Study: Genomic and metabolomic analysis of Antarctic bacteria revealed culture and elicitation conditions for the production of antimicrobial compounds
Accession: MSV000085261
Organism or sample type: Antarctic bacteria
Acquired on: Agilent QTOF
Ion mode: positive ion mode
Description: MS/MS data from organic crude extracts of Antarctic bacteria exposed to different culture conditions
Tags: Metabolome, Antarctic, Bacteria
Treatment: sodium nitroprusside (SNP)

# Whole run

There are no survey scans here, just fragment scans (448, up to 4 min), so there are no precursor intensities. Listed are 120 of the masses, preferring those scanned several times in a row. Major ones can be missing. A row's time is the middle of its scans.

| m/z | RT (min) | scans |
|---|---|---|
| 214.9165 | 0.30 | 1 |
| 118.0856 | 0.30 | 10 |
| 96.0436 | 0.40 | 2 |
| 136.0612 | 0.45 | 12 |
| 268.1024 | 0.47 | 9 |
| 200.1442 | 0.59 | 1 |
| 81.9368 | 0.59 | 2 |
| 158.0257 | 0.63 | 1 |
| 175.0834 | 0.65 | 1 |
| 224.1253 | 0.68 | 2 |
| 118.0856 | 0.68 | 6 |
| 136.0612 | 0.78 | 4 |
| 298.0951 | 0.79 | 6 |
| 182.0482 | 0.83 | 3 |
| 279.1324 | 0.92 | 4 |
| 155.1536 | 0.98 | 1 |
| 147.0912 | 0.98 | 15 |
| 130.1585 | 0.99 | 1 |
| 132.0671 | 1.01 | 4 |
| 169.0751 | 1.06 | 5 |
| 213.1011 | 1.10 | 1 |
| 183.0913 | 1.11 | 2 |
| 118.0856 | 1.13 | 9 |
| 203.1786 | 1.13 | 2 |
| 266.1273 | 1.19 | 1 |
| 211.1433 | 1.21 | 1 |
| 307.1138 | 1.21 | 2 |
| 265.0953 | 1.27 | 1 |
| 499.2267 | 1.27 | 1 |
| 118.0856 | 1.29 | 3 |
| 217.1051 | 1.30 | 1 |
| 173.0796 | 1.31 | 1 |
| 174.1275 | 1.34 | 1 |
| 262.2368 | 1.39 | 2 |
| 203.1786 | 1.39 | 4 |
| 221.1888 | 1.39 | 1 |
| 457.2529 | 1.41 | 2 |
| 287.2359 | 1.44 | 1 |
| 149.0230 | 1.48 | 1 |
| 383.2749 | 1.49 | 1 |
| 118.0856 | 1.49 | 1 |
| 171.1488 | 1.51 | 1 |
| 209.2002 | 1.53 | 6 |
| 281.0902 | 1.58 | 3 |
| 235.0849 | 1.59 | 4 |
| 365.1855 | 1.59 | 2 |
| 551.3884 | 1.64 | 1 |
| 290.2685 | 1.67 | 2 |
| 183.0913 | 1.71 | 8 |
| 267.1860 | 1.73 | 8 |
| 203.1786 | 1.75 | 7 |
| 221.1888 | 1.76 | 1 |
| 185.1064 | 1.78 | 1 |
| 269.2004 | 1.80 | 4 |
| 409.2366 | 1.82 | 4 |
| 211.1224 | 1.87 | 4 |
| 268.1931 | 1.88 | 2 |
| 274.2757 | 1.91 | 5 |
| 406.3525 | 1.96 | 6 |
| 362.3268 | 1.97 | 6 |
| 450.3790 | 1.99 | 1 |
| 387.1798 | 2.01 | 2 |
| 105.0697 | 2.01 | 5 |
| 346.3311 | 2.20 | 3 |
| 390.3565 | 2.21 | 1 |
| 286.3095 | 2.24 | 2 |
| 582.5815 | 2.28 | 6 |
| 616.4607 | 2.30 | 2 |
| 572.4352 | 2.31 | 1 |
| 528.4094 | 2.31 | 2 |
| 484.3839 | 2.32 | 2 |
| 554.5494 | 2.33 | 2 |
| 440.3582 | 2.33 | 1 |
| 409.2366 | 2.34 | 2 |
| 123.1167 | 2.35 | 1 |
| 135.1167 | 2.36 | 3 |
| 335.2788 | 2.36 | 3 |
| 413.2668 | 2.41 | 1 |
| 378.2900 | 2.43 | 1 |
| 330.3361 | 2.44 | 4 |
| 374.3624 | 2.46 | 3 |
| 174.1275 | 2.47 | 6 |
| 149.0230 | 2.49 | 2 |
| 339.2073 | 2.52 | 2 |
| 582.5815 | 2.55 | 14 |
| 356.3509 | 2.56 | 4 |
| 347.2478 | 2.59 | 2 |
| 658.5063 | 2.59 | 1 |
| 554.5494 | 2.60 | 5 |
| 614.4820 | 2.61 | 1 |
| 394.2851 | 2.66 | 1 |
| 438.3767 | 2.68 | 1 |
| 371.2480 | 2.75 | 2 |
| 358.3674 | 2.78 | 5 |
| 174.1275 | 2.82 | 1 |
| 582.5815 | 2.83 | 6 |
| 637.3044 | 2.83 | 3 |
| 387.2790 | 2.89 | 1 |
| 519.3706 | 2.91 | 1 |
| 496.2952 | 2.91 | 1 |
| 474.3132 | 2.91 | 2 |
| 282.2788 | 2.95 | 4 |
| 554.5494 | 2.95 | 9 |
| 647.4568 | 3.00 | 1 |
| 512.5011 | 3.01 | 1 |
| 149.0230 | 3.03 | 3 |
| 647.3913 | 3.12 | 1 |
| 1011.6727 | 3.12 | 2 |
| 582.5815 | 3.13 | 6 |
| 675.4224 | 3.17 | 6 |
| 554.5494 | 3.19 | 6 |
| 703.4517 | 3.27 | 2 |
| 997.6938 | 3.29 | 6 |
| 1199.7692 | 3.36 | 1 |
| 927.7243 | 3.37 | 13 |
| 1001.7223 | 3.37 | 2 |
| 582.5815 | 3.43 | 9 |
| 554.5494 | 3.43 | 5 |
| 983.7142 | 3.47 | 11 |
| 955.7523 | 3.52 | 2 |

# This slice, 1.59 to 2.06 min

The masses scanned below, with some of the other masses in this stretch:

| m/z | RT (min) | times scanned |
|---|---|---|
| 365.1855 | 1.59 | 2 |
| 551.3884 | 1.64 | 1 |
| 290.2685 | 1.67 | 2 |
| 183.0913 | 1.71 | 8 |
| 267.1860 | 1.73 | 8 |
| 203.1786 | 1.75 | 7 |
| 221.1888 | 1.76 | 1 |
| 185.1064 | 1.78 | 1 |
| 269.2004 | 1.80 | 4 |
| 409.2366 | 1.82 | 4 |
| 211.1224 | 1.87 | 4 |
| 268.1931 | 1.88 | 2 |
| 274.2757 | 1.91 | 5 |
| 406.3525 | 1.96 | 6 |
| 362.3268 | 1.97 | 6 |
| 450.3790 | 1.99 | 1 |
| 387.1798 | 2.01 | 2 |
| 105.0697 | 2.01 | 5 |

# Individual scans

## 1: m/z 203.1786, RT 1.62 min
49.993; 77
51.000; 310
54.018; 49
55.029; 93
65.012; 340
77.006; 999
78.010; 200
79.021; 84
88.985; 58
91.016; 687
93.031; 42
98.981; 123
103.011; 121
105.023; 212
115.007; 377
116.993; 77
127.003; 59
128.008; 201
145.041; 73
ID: The ion is C15H23+. This scan alone may not settle the call. Much of the strong signal is not assigned to this ion.

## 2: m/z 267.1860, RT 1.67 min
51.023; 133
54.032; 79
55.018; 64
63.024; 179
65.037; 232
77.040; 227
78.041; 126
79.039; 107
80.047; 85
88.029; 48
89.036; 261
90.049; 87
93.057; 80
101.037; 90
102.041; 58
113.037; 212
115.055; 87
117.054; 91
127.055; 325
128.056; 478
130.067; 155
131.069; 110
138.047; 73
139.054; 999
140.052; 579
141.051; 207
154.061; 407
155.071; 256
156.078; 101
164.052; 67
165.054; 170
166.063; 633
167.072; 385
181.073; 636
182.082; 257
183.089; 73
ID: Reads as calcium adduct ion (CaC14H29NO+). (p = 0.55)

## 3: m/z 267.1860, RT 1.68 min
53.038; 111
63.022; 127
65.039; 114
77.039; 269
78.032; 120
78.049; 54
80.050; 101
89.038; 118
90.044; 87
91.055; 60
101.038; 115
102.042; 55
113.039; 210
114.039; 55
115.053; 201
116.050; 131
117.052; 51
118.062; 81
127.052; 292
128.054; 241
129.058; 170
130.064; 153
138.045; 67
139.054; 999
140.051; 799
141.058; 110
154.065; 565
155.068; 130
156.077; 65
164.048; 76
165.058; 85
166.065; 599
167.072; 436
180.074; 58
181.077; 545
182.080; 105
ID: Reads as calcium adduct ion (CaC14H29NO+). (p = 0.55)

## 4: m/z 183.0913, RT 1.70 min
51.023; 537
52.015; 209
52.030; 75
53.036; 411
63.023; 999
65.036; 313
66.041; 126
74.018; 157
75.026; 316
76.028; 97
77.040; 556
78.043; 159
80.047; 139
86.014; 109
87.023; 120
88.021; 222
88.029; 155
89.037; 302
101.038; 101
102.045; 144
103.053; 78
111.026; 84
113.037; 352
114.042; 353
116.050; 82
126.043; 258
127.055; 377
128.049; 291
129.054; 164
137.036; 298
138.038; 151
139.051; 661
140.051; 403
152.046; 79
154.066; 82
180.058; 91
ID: The ion is C12H11N2+. This scan alone may not settle the call. Much of the strong signal is not assigned to this ion.

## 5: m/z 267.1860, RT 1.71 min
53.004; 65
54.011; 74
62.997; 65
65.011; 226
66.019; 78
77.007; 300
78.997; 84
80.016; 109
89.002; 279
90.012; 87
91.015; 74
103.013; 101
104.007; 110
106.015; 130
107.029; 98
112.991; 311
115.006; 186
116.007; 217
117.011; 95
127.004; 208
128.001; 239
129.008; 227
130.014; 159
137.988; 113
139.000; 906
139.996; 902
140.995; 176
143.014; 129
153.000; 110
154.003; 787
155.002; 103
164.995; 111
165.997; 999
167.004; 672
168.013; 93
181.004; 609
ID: Best ion formula, uncertain: C18H23N2+. This scan alone may not settle the call. Much of the strong signal is not assigned to this ion.

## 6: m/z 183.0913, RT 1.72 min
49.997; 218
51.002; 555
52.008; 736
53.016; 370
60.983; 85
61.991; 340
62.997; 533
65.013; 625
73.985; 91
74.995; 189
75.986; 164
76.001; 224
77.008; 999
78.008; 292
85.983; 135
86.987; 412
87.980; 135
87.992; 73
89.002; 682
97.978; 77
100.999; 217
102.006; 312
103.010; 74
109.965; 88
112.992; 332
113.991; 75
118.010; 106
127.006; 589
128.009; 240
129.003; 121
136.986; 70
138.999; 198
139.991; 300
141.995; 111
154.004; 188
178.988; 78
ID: The ion is C12H11N2+. This scan alone may not settle the call. Much of the strong signal is not assigned to this ion.

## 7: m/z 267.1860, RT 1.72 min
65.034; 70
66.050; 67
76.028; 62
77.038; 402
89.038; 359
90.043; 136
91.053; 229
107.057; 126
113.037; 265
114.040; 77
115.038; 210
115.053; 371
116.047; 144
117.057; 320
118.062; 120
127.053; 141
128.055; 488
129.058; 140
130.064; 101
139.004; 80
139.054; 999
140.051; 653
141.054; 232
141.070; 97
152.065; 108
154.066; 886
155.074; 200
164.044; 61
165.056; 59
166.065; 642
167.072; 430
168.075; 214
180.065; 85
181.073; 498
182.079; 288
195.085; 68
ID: Reads as calcium adduct ion (CaC14H29NO+). (p = 0.55)

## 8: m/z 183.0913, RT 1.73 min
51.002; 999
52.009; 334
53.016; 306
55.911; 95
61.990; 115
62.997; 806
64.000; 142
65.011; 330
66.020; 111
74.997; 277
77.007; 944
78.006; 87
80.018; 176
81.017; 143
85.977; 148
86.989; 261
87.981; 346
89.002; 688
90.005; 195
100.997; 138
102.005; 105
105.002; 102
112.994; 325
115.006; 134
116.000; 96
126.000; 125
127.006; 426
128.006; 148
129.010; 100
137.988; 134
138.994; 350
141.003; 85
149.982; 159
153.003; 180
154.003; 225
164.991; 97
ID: The ion is C12H11N2+. This scan alone may not settle the call. Much of the strong signal is not assigned to this ion.

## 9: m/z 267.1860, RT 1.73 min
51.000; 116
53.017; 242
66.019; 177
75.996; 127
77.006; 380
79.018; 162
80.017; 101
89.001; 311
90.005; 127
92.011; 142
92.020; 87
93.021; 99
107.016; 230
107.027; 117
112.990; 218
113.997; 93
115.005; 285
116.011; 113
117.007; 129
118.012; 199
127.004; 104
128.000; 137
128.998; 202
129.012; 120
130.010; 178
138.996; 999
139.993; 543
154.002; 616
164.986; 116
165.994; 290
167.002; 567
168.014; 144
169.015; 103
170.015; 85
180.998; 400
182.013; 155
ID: Best ion formula, uncertain: C18H23N2+. This scan alone may not settle the call. Much of the strong signal is not assigned to this ion.

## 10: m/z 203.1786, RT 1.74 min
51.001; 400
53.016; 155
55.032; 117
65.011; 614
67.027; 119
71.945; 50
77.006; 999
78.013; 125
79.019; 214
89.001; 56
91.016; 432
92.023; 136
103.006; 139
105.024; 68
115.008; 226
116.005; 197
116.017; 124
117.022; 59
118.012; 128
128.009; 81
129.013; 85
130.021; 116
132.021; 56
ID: The ion is C15H23+. This scan alone may not settle the call. Much of the strong signal is not assigned to this ion.

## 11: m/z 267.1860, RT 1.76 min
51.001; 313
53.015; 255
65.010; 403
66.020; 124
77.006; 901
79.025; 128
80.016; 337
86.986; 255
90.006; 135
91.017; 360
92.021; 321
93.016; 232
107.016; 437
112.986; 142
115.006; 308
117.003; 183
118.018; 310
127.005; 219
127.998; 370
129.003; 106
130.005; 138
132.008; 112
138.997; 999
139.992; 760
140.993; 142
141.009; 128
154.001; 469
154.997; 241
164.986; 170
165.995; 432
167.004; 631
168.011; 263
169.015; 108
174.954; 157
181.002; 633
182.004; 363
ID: The ion is C18H23N2+. This scan alone may not settle the call. Much of the strong signal is not assigned to this ion.

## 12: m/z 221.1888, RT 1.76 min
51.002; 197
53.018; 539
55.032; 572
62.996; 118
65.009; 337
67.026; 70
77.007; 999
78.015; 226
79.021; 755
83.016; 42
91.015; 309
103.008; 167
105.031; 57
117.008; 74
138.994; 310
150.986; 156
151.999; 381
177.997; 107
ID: Best ion formula, uncertain: C15H25O+. This ion alone may not settle the call. Much of the strong signal is not assigned to this ion.

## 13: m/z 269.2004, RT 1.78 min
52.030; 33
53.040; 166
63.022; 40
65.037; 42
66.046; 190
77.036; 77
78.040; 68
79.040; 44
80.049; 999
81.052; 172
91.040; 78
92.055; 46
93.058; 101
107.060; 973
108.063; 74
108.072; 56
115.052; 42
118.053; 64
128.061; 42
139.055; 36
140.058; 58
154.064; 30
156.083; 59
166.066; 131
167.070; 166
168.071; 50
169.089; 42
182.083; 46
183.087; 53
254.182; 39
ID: Likely 6PPD, CC(C)CC(C)Nc1ccc(Nc2ccccc2)cc1 (C18H24N2, [M+H]+). (p = 0.88). Likely class: Organonitrogen compounds.
Possible structures for C18H24N2 [M+H]+ (probability): 6PPD, CC(C)CC(C)Nc1ccc(Nc2ccccc2)cc1: 0.88 | 4-N-hexan-2-yl-1-N-phenylbenzene-1,4-diamine, CCCCC(C)Nc1ccc(Nc2ccccc2)cc1: 0.04 | other: 0.08
Peaks: m/z 53.040 C4H5+ | m/z 63.022 C5H3+ | m/z 65.037 C5H5+ | m/z 80.049 C5H6N+ loss of C13H19N | m/z 107.060 C6H7N2+ loss of C12H18

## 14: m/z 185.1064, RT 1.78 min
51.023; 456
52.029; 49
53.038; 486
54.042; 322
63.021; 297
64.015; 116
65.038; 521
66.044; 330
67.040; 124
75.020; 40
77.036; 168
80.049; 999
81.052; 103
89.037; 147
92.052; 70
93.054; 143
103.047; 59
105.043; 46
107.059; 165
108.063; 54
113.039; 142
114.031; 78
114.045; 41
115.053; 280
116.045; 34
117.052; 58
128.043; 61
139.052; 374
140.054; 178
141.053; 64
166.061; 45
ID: Ion C12H13N2+, likely [M+H]+ of C12H12N2; structure open. (p = 0.99).
Peaks: m/z 51.023 C4H3+ loss of C8H10N2 | m/z 53.038 C4H5+ loss of C8H8N2 | m/z 65.038 C5H5+ loss of C7H8N2 | m/z 80.049 C5H6N+ loss of C7H7N | m/z 89.037 C7H5+ loss of C5H8N2 | m/z 105.043 C6H5N2+ loss of C6H8 | m/z 107.059 C6H7N2+ loss of C6H6 | m/z 113.039 C9H5+ loss of C3H8N2 | m/z 115.053 C9H7+ loss of C3H6N2

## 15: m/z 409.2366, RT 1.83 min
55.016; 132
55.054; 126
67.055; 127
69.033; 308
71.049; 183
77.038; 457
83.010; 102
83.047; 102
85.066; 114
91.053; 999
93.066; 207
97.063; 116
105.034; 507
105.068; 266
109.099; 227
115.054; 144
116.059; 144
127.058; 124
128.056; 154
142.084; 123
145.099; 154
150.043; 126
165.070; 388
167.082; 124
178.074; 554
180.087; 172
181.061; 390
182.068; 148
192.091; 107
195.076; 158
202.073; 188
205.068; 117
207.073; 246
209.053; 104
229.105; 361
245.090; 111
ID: Low-mass fragments fit 115.054 C9H7+, 85.066 C5H9O+, 67.055 C5H7+, 55.054 C4H7+, 55.016 C3H3O+.

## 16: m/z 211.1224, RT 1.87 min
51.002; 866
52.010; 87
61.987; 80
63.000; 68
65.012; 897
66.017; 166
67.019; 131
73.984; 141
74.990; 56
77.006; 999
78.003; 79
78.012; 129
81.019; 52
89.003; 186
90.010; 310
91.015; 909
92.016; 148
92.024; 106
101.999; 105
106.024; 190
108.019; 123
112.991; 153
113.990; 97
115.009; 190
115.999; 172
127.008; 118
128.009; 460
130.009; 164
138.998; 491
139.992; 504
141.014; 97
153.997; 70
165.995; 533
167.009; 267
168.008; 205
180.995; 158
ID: Best ion formula, uncertain: C14H15N2+. This scan alone may not settle the call. Much of the strong signal is not assigned to this ion.

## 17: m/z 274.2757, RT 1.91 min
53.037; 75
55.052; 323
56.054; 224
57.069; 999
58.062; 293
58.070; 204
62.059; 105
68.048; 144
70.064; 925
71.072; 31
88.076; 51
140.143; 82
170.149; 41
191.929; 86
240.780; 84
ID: [M+H]+ of C16H35NO2; probably Lauryldiethanolamine, CCCCCCCCCCCCN(CCO)CCO or a near isomer. (p = 0.80). Likely class: Organonitrogen compounds.
Peaks: m/z 53.037 C4H5+ | m/z 57.069 C4H9+ | m/z 62.059 C2H8NO+ | m/z 68.048 C4H6N+ | m/z 70.064 C4H8N+ | m/z 88.076 C4H10NO+ loss of C12H26O | m/z 140.143 C9H18N+

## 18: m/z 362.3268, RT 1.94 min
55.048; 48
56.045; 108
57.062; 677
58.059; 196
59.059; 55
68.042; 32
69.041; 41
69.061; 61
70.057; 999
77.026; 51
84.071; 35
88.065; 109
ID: The ion is C20H44NO4+. This scan alone may not settle the call. Much of the strong signal is not assigned to this ion.

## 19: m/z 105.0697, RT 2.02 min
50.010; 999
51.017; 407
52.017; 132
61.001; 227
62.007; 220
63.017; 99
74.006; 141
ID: The ion is C8H9+. Much of the strong signal is not assigned to this ion.

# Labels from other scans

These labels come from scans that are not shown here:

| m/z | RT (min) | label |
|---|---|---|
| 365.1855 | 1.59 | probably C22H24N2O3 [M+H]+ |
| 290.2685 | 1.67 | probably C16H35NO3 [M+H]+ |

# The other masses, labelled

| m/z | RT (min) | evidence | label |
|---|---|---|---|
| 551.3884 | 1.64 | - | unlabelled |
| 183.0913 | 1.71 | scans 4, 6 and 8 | probably C12H11N2+ (the spectrum may be mixed) |
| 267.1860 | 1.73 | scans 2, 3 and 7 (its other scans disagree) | probably a calcium adduct ion |
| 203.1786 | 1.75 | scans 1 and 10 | probably C15H23+ (the spectrum may be mixed) |
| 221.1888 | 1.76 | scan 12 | tentatively C15H25O+ (the spectrum may be mixed) |
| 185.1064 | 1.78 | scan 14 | probably C12H12N2 [M+H]+ |
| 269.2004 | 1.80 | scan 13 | likely 6PPD, C18H24N2 [M+H]+, usually a lab contaminant |
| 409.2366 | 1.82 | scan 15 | unlabelled |
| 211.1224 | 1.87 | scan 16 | tentatively C14H15N2+ (the spectrum may be mixed) |
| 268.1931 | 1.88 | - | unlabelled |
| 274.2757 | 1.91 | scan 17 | likely Lauryldiethanolamine or an isomer, C16H35NO2 [M+H]+, usually a lab contaminant |
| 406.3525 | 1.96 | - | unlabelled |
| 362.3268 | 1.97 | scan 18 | probably C20H44NO4+ (the spectrum may be mixed) |
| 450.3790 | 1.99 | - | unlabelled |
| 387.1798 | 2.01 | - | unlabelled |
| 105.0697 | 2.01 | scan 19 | probably C8H9+ (the spectrum may be mixed) |